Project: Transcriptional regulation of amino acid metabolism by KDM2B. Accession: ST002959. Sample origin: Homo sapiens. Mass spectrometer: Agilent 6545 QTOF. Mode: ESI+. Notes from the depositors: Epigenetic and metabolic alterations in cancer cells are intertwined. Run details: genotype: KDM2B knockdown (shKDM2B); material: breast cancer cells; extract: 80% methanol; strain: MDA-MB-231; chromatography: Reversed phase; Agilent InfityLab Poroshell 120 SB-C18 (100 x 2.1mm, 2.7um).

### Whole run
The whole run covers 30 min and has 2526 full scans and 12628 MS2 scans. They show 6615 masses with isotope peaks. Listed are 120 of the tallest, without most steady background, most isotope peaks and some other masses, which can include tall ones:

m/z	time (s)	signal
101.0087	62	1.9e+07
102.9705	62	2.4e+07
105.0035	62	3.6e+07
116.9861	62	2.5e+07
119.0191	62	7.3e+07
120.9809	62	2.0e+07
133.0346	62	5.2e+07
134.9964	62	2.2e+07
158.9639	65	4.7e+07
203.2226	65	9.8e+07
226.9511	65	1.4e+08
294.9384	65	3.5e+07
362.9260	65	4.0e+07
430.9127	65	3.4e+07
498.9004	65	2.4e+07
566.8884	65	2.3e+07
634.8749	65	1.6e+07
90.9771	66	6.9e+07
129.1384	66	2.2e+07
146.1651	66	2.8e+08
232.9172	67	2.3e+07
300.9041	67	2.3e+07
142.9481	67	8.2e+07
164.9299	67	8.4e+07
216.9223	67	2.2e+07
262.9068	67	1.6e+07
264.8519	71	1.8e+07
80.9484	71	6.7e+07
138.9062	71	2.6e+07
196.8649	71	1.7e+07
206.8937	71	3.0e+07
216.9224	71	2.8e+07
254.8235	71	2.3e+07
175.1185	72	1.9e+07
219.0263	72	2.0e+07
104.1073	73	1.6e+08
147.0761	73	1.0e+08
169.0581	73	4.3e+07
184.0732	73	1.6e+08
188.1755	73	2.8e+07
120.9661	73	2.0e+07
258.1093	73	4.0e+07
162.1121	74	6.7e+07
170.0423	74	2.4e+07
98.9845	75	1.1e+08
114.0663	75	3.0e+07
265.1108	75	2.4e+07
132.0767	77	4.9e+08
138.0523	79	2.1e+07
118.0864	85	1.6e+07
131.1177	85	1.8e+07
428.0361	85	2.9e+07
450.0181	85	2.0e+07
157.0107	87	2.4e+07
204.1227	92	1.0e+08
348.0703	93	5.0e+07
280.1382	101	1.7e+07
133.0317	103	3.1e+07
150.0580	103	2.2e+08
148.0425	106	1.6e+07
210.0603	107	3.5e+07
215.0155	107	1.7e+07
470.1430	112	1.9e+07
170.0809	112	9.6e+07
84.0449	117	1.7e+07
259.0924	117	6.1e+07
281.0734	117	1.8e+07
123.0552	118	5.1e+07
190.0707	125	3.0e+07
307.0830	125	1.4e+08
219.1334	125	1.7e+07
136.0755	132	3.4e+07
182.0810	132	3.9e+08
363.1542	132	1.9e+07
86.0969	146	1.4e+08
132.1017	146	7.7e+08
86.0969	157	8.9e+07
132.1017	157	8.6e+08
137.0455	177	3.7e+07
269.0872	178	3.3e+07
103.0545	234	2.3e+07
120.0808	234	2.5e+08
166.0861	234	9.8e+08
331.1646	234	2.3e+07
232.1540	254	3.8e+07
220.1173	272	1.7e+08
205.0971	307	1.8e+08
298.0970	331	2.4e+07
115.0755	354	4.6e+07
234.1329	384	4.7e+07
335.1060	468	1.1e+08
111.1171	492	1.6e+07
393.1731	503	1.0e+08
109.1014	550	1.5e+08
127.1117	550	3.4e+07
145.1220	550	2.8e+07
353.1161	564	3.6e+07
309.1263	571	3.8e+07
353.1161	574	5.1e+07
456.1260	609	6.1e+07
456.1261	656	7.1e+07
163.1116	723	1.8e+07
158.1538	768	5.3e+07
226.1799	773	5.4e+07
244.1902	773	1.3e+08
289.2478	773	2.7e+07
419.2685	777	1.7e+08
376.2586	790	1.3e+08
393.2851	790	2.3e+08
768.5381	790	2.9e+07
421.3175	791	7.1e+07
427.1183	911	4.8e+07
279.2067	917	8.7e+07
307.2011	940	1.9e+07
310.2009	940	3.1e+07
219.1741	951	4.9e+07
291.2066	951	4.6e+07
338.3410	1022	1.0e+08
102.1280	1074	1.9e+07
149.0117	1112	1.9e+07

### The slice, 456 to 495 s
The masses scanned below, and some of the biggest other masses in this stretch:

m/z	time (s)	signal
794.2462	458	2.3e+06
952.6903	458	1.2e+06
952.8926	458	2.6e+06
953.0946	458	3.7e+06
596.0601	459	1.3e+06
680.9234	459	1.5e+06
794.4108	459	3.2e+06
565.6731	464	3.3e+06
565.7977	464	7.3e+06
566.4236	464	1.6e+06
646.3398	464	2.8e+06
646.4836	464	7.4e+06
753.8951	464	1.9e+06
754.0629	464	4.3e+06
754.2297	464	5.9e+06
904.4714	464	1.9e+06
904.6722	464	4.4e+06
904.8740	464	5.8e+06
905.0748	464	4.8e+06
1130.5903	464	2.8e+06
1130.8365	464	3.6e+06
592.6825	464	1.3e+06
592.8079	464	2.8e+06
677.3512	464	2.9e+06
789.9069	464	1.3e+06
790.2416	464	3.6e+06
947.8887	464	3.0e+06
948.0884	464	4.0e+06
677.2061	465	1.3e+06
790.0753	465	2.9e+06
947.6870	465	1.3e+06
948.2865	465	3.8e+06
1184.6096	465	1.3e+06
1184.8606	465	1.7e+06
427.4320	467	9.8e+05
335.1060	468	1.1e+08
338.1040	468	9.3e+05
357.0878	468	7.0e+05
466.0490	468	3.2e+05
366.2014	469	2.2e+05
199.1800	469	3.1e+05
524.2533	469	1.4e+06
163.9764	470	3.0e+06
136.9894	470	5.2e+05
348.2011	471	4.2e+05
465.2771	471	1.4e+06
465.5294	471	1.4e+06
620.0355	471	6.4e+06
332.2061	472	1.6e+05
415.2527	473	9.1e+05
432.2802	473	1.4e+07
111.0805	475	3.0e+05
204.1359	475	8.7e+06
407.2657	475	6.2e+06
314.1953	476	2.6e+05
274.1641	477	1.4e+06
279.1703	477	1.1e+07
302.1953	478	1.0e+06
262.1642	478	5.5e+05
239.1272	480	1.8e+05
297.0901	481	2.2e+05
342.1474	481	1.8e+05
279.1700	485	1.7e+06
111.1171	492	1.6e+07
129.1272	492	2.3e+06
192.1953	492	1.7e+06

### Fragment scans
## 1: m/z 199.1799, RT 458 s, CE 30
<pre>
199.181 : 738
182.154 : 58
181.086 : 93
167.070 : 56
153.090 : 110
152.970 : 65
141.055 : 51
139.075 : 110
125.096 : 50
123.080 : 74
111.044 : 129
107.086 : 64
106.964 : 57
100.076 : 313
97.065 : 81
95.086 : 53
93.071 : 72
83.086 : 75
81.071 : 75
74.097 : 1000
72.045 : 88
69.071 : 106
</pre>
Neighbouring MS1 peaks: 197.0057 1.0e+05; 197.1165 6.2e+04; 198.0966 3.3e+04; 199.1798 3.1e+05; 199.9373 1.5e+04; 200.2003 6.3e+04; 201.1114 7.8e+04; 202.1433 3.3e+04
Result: Likely formula C11H22N2O ([M+H]+, ion C11H23N2O+). Class: Organic carbonic acids and derivatives.
Peak assignments: 69.071 = C5H9+; 72.045 = C3H6NO+; 74.097 = C4H12N+; 81.071 = C6H9+; 83.086 = C6H11+; 93.071 = C7H9+; 95.086 = C7H11+; 97.065 = C6H9O+; 100.076 = C5H10NO+ loss of C6H13N; 107.086 = C8H11+; 125.096 = C8H13O+ loss of C3H10N2; 182.154 = C11H20NO+ loss of NH3; 199.181 = precursor
Chance of each structure for C11H22N2O [M+H]+: 3-cyclohexyl-1,1-diethylurea, CCN(CC)C(=O)NC1CCCCC1 (0.42); 3-(cyclopentylmethyl)-1,1-diethylurea, CCN(CC)C(=O)NCC1CCCC1 (0.06); none of these (0.52)

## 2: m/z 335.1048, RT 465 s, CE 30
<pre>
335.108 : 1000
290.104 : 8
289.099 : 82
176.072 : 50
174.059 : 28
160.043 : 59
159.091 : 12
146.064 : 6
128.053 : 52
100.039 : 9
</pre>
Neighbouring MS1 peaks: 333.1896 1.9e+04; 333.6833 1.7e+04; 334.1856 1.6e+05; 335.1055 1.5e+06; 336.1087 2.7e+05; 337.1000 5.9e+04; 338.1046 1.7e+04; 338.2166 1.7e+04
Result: C16H18N2O4S, seen as [M+H]+. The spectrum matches Penicillin G, CC1(C)SC2C(NC(=O)Cc3ccccc3)C(=O)N2C1C(=O)O (MSI level 2).
Peak assignments: 100.039 = C4H6NO2+; 128.053 = C6H10NS+; 146.064 = C6H12NOS+; 160.043 = C6H10NO2S+; 174.059 = C7H12NO2S+; 176.072 = C10H10NO2+; 335.108 = precursor

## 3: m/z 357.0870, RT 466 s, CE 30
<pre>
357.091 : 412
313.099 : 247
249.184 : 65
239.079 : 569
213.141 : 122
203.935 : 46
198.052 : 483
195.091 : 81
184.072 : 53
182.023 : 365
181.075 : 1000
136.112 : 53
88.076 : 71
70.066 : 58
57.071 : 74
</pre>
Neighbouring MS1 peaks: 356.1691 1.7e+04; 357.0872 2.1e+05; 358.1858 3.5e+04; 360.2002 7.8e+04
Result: Comes out with scan 2, and together they fit one molecule, C16H18N2O4S, as [M+H]+ there and [M+Na]+ here. [M+Na]+ of C16H18N2O4S; a weak lead is Penicillin G, CC1(C)SC2C(NC(=O)Cc3ccccc3)C(=O)N2C1C(=O)O or something close to it. Class: Carboxylic acids and derivatives.
Peak assignments: 57.071 = C4H9+; 70.066 = C4H8N+; 88.076 = C4H10NO+; 136.112 = C9H14N+; 181.075 = C10H10N2Na+; 195.091 = C11H12N2Na+; 313.099 = C15H18N2NaO2S+ loss of CO2; 357.091 = precursor

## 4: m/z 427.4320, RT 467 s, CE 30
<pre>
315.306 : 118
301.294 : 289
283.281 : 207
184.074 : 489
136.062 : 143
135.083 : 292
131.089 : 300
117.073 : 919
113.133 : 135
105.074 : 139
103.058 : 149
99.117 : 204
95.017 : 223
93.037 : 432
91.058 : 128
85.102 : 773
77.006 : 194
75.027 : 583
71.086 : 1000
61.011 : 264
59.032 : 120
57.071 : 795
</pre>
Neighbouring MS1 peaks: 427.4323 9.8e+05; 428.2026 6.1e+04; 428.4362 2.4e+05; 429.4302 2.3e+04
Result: Low-mass fragments fit 136.062 C5H6N5+, 113.133 C8H17+, 99.117 C7H15+, 85.102 C6H13+, 71.086 C5H11+.

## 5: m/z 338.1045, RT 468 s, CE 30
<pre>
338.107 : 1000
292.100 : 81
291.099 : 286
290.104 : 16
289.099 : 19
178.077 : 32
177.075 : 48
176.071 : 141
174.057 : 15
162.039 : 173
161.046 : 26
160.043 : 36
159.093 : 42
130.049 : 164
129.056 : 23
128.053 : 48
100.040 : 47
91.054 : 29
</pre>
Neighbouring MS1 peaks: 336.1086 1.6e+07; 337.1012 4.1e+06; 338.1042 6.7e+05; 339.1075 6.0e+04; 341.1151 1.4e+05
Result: Low-mass fragments fit 159.093 C10H11N2+, 100.040 C4H6NO2+, 91.054 C7H7+.

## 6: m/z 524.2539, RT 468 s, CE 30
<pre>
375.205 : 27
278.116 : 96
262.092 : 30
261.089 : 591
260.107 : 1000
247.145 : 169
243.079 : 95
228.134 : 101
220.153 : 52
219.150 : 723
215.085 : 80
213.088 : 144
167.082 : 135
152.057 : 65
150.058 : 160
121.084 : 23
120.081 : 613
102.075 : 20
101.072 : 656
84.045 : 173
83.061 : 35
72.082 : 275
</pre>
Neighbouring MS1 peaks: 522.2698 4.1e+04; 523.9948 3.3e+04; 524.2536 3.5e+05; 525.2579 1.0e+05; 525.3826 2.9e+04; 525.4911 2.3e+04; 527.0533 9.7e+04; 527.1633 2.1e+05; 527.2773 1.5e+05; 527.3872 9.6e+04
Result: Tentative composition C24H38N5O6S+.
Peak assignments: 72.082 = C4H10N+; 84.045 = C4H6NO+; 101.072 = C4H9N2O+; 120.081 = C8H10N+; 150.058 = C5H12NO2S+; 152.057 = C5H6N5O+; 167.082 = C8H11N2O2+; 213.088 = C9H13N2O4+; 215.085 = C9H15N2O2S+; 219.150 = C13H19N2O+; 228.134 = C10H18N3O3+; 247.145 = C14H19N2O2+; 261.089 = C13H13N2O4+

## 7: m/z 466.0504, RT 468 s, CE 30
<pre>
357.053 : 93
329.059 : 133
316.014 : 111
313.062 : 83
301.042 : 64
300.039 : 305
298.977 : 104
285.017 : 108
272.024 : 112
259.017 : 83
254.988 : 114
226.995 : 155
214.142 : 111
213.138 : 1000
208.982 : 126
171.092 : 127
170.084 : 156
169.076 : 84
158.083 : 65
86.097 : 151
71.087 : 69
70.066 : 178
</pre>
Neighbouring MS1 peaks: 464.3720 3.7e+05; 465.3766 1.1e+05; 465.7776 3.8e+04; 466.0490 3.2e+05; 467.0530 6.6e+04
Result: Low-mass fragments fit 171.092 C11H11N2+, 86.097 C5H12N+. Possible markers: 86.097 (leucine or isoleucine immonium).

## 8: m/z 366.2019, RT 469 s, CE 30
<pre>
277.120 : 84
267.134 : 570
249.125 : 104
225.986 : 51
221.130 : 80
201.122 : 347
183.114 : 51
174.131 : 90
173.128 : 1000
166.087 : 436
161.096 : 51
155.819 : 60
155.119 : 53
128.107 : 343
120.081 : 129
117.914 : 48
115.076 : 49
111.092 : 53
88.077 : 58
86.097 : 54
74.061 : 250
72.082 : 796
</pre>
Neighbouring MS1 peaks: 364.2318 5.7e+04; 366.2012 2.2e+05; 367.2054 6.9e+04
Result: [M+H]+ of C18H27N3O5; a weak lead is Val-Thr-Phe, CC(C)C(N)C(=O)NC(C(=O)NC(Cc1ccccc1)C(=O)O)C(C)O or something close to it. Class: Polypeptides.
Peak assignments: 72.082 = C4H10N+; 74.061 = C3H8NO+; 86.097 = C5H12N+; 88.077 = C4H10NO+; 111.092 = C6H11N2+; 115.076 = C6H11O2+; 120.081 = C8H10N+; 128.107 = C7H14NO+; 155.119 = C8H15N2O+; 161.096 = C11H13O+; 166.087 = C9H12NO2+; 173.128 = C8H17N2O2+; 183.114 = C9H15N2O2+; 221.130 = C12H17N2O2+; 249.125 = C13H17N2O3+

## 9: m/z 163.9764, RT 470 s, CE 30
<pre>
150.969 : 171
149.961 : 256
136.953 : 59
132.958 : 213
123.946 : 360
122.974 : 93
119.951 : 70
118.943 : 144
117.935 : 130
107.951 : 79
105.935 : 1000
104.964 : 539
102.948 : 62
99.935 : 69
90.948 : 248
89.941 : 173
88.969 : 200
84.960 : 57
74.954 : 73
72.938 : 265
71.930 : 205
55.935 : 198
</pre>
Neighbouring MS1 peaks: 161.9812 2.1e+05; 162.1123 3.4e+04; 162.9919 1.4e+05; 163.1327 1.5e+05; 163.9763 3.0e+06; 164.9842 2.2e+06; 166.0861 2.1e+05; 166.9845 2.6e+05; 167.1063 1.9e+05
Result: Reads as inorganic or metal-containing ion.

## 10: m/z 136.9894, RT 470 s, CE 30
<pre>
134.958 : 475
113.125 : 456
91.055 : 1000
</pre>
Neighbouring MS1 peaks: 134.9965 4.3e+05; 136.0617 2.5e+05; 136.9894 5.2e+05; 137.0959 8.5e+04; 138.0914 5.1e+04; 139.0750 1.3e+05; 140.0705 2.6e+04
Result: Probably not a sample metabolite as such: iron adduct ion, FeC2H9O3+. This scan alone may not settle the call.

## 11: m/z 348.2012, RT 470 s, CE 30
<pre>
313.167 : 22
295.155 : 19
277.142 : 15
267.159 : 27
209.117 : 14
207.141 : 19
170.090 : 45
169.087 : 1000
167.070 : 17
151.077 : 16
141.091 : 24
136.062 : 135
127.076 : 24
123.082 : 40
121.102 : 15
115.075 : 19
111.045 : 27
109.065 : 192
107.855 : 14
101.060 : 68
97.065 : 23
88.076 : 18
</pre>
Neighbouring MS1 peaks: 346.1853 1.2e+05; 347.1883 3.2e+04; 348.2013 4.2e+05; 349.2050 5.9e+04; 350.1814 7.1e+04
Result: Ranked ion formulas (unconfirmed): C16H30NO7+, score 0.71. If right, neutral C16H26O7, [M+NH4]+. If C16H30NO7+: assigned product ions: 169.087 C9H13O3+, 123.082 C8H11O+, 109.065 C7H9O+, 101.060 C5H9O2+.

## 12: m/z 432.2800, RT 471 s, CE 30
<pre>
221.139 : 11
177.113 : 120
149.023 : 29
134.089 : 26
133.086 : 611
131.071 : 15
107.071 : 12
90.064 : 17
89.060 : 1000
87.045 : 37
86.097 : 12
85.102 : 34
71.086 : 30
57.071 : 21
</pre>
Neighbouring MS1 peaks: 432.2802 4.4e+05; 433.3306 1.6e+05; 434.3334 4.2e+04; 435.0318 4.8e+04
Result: Likely Nonaethylene glycol, OCCOCCOCCOCCOCCOCCOCCOCCOCCO (C18H38O10, [M+NH4]+). Class: Organooxygen compounds.
Peak assignments: 89.060 = C4H9O2+ (piece *CCOCCO); 133.086 = C6H13O3+ (piece *CCOCCOCCO); 177.113 = C8H17O4+ (piece *CCOCCOCCOCCO)
Chance of each structure for C18H38O10 [M+NH4]+: Nonaethylene glycol, OCCOCCOCCOCCOCCOCCOCCOCCOCCO (0.86); none of these (0.14)

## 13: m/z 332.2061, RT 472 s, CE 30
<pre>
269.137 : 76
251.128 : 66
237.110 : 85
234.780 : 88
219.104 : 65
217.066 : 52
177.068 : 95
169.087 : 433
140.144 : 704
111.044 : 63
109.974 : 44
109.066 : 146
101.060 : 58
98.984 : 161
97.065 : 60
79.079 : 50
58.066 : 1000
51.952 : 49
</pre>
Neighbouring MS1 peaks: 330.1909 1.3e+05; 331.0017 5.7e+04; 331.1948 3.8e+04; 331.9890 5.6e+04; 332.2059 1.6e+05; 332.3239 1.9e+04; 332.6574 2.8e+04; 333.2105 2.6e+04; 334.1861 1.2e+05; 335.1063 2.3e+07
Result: Tentative composition C16H30NO6+.
Peak assignments: 97.065 = C6H9O+; 101.060 = C5H9O2+; 109.066 = C7H9O+; 111.044 = C6H7O2+; 169.087 = C9H13O3+; 251.128 = C14H19O4+

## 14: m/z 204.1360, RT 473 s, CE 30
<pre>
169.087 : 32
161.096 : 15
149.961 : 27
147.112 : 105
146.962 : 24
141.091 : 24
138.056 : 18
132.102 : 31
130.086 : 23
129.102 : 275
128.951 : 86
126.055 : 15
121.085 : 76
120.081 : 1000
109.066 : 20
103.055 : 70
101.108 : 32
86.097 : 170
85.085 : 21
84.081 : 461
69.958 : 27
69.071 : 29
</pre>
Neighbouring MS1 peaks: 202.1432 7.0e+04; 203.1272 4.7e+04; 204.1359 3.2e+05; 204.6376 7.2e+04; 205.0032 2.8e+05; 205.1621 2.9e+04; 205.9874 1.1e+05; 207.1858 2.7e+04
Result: Reads as multiply charged ion. Another ion of the same compound would help confirm this.

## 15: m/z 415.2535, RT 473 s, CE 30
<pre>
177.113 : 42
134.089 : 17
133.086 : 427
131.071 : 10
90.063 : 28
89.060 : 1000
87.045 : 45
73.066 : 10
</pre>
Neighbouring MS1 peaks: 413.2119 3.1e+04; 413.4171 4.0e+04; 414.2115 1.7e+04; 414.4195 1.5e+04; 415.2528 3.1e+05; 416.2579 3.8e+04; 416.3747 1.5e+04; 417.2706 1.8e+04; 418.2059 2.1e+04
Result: Elutes with scan 12, and the two masses fit one molecule, C18H38O10, as [M+NH4]+ there and [M+H]+ here. Level 3: C18H38O10 | [M+H]+ | Nonaethylene glycol or isomer | OCCOCCOCCOCCOCCOCCOCCOCCOCCO.
Peak assignments: 87.045 = C4H7O2+; 89.060 = C4H9O2+; 131.071 = C6H11O3+; 133.086 = C6H13O3+; 177.113 = C8H17O4+

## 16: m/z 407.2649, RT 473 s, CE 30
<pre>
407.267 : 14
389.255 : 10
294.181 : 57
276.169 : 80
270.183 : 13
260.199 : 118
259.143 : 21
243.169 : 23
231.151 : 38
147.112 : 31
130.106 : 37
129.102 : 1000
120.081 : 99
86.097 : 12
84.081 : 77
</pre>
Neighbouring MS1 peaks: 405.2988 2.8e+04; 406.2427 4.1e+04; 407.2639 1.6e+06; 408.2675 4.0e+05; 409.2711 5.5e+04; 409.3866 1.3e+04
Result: [M+H]+ of C21H34N4O4; a weak lead is Lys-Phe-Leu, CC(C)CC(NC(=O)C(Cc1ccccc1)NC(=O)C(N)CCCCN)C(=O)O or something close to it. Class: Polypeptides.
Peak assignments: 84.081 = C5H10N+; 120.081 = C8H10N+; 129.102 = C6H13N2O+; 407.267 = precursor
Chance of each structure for C21H34N4O4 [M+H]+: Lys-Phe-Leu, CC(C)CC(NC(=O)C(Cc1ccccc1)NC(=O)C(N)CCCCN)C(=O)O (0.08); Lys-Phe-Ile, CCC(C)C(NC(=O)C(Cc1ccccc1)NC(=O)C(N)CCCCN)C(=O)O (0.05); none of these (0.87)

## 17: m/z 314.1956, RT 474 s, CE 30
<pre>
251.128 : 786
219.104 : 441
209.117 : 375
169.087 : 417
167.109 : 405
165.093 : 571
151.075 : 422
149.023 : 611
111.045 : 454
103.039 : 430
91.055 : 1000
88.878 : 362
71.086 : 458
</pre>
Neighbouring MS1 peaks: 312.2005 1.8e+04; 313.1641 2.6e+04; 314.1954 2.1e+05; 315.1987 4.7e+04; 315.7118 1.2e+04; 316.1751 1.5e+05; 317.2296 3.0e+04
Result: Likely formula C16H24O5 ([M+NH4]+, ion C16H28NO5+).
Peak assignments: 71.086 = C5H11+; 91.055 = C7H7+; 103.039 = C4H7O3+; 111.045 = C6H7O2+; 149.023 = C8H5O3+; 169.087 = C9H13O3+; 209.117 = C12H17O3+; 251.128 = C14H19O4+

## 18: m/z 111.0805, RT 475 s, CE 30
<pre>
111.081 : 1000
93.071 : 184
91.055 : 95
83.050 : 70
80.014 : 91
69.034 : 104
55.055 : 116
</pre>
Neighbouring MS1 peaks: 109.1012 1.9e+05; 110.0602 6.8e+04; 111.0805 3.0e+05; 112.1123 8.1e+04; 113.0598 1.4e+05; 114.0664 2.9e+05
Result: Likely formula C7H10O ([M+H]+, ion C7H11O+).
Peak assignments: 55.055 = C4H7+ loss of C3H4O; 69.034 = C4H5O+ loss of C3H6; 83.050 = C5H7O+ loss of C2H4; 93.071 = C7H9+ loss of H2O; 111.081 = precursor
Chance of each structure for C7H10O [M+H]+: 3-methyl-2-cyclohexen-1-one, CC1=CC(=O)CCC1 (0.11); hepta-2,4-dienal, CCC=CC=CC=O (0.06); 2-methylhexa-2,4-dienal, CC=CC=C(C)C=O (0.04); 2-Propylfuran, CCCc1ccco1 (0.04); none of these (0.75)

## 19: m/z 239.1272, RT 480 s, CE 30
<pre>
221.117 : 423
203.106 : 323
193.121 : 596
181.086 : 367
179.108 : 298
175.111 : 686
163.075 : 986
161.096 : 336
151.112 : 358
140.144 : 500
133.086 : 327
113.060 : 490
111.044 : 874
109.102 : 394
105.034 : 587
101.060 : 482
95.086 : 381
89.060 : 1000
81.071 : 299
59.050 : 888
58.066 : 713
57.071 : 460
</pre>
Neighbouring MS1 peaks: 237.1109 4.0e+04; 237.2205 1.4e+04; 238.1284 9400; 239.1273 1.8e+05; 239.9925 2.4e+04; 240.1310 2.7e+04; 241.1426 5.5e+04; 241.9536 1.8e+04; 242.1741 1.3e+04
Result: Likely formula C13H18O4 ([M+H]+, ion C13H19O4+).
Peak assignments: 57.071 = C4H9+; 59.050 = C3H7O+; 81.071 = C6H9+; 89.060 = C4H9O2+; 95.086 = C7H11+; 101.060 = C5H9O2+; 105.034 = C7H5O+; 109.102 = C8H13+; 111.044 = C6H7O2+; 113.060 = C6H9O2+; 133.086 = C6H13O3+; 151.112 = C10H15O+ loss of C3H4O3; 161.096 = C11H13O+ loss of C2H6O3; 175.111 = C12H15O+ loss of CH2O2 + H2O; 179.108 = C11H15O2+ loss of C2H4O2; 181.086 = C10H13O3+ loss of C3H6O; 203.106 = C13H15O2+ loss of 2 H2O; 221.117 = C13H17O3+ loss of H2O

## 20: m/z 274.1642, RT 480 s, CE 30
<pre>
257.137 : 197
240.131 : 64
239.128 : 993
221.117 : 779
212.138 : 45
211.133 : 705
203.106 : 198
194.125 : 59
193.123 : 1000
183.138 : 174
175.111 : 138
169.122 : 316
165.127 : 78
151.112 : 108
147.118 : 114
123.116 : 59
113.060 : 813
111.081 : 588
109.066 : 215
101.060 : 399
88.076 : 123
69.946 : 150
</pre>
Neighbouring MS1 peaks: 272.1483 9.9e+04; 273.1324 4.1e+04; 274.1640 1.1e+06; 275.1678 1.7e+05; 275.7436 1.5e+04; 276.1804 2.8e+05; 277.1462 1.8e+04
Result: Likely formula C13H20O5 ([M+NH4]+, ion C13H24NO5+).
Peak assignments: 101.060 = C5H9O2+; 109.066 = C7H9O+; 111.081 = C7H11O+; 113.060 = C6H9O2+; 123.116 = C9H15+; 147.118 = C11H15+; 151.112 = C10H15O+; 169.122 = C10H17O2+; 193.123 = C12H17O2+; 211.133 = C12H19O3+ loss of CH5NO2; 239.128 = C13H19O4+ loss of H2O + NH3
Chance of each structure for C13H20O5 [M+NH4]+: CC1CC(C)(C2OC(=O)C(C)C(O)C2C)OC1=O (0.37); CC(=O)C1(C)CC2(O)CC(C)(C(C)=O)OC2(C)O1 (0.08); none of these (0.55)

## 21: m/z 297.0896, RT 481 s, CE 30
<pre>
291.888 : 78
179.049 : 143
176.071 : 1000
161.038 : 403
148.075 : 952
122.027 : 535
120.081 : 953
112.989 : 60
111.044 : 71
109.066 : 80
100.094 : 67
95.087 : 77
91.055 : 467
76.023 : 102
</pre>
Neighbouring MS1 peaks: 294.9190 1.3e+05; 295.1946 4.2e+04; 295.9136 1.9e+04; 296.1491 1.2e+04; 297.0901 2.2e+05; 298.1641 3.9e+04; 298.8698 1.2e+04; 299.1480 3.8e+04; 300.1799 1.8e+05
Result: Likely formula C13H16N2O4S ([M+H]+, ion C13H17N2O4S+).
Peak assignments: 91.055 = C7H7+; 109.066 = C7H9O+; 111.044 = C6H7O2+; 120.081 = C8H10N+; 122.027 = C3H8NO2S+; 161.038 = C5H9N2O2S+; 176.071 = C10H10NO2+; 179.049 = C5H11N2O3S+
Chance of each structure for C13H16N2O4S [M+H]+: O=C(Cc1ccccc1)NCC(=O)NC(CS)C(=O)O (in silico) (0.22); none of these (0.78)

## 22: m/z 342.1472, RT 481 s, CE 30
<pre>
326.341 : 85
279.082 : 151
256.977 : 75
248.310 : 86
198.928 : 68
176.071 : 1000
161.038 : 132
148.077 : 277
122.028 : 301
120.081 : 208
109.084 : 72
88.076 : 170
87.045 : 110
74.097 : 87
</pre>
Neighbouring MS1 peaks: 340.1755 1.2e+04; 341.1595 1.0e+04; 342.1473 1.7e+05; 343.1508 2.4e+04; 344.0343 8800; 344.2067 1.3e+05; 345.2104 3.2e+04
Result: Ranked ion formulas (unconfirmed): C15H24N3O4S+, score 0.38. Low-mass fragments fit 120.081 C8H10N+, 88.076 C4H10NO+, 74.097 C4H12N+. Possible markers: 120.081 (phenylalanine immonium).

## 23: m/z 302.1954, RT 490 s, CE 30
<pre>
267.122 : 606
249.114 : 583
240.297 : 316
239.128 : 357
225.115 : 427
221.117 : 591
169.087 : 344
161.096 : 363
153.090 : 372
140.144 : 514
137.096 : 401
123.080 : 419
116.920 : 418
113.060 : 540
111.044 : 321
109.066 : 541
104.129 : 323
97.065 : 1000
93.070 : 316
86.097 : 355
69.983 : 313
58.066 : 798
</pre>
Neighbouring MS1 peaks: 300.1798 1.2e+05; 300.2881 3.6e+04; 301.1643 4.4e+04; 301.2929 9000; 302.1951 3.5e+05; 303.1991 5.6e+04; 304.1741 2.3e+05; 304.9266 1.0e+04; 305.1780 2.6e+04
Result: Ion formula C15H28NO5+; adduct and structure open.
Peak assignments: 93.070 = C7H9+; 97.065 = C6H9O+; 109.066 = C7H9O+; 111.044 = C6H7O2+; 113.060 = C6H9O2+; 123.080 = C8H11O+; 137.096 = C9H13O+; 161.096 = C11H13O+; 169.087 = C9H13O3+; 221.117 = C13H17O3+; 239.128 = C13H19O4+

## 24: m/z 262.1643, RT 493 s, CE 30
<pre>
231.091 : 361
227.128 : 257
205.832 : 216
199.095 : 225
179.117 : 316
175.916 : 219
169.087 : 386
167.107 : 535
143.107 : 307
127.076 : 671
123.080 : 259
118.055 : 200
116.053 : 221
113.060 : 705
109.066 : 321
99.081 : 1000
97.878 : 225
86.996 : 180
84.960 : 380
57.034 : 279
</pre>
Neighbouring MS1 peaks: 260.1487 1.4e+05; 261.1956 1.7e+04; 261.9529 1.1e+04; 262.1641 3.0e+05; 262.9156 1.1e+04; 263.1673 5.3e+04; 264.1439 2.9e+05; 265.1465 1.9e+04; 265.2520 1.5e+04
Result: Likely formula C12H20O5 ([M+NH4]+, ion C12H24NO5+). This scan alone may not settle the call.
Peak assignments: 57.034 = C3H5O+; 99.081 = C6H11O+; 109.066 = C7H9O+; 113.060 = C6H9O2+; 123.080 = C8H11O+; 127.076 = C7H11O2+; 143.107 = C8H15O2+; 167.107 = C10H15O2+; 169.087 = C9H13O3+; 227.128 = C12H19O4+ loss of H2O + NH3

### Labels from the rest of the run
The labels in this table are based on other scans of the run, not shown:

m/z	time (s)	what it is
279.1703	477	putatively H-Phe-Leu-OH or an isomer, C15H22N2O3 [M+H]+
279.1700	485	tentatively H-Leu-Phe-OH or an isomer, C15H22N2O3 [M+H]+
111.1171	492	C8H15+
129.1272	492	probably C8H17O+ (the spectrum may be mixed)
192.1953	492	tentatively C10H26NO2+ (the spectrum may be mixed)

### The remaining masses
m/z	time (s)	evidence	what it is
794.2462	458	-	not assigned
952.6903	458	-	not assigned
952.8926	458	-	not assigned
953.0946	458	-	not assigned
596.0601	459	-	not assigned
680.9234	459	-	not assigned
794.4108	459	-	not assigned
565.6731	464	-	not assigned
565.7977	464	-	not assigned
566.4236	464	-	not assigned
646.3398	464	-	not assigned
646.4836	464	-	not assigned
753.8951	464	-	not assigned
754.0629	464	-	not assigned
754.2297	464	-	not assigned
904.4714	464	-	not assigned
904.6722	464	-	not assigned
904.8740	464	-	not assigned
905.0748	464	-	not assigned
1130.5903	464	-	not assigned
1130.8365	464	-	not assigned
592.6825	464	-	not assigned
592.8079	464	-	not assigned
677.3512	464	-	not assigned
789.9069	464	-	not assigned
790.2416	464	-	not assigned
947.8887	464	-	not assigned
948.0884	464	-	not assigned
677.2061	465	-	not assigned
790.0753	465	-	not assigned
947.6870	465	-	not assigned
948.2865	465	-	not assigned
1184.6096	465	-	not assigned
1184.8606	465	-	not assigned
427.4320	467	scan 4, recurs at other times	not assigned (perhaps background, or a peak's tail)
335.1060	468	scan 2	putatively Penicillin G, C16H18N2O4S [M+H]+
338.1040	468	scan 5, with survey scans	probably an isotope peak of 335.1060
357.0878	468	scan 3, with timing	probably [M+Na]+ of the molecule that gives 335.1060 (putatively Penicillin G)
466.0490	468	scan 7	not assigned
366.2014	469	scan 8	tentatively Val-Thr-Phe or an isomer, C18H27N3O5 [M+H]+
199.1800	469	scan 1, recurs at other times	probably C11H22N2O [M+H]+ (perhaps background, or a peak's tail)
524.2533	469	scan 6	tentatively C24H38N5O6S+
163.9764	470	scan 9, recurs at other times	probably an inorganic or metal-containing ion (perhaps background, or a peak's tail)
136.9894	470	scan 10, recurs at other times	probably an iron adduct ion (perhaps background, or a peak's tail)
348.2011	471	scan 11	not assigned
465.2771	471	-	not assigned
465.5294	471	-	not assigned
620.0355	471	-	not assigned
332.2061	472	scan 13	tentatively C16H30NO6+
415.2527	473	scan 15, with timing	probably [M+H]+ of the molecule that gives 432.2802 (likely Nonaethylene glycol), usually a lab contaminant
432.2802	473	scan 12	likely Nonaethylene glycol, C18H38O10 [M+NH4]+, usually a lab contaminant
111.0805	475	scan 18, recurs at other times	probably C7H10O [M+H]+ (perhaps background, or a peak's tail)
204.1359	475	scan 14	probably a multiply charged ion
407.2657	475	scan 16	tentatively Lys-Phe-Leu or an isomer, C21H34N4O4 [M+H]+
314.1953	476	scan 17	probably C16H24O5 [M+NH4]+
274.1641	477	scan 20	probably C13H20O5 [M+NH4]+
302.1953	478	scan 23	C15H28NO5+
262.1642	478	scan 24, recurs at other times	probably C12H20O5 [M+NH4]+ (perhaps background, or a peak's tail)
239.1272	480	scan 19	probably C13H18O4 [M+H]+
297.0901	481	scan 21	probably C13H16N2O4S [M+H]+
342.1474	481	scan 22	not assigned

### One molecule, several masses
- At 468 s, 2 masses probably come from one molecule, putatively Penicillin G (C16H18N2O4S): 335.1060 [M+H]+ and 357.0878 [M+Na]+.
- At 473 s, 2 masses probably come from one molecule, likely Nonaethylene glycol (C18H38O10), usually a lab contaminant: 432.2802 [M+NH4]+ and 415.2527 [M+H]+.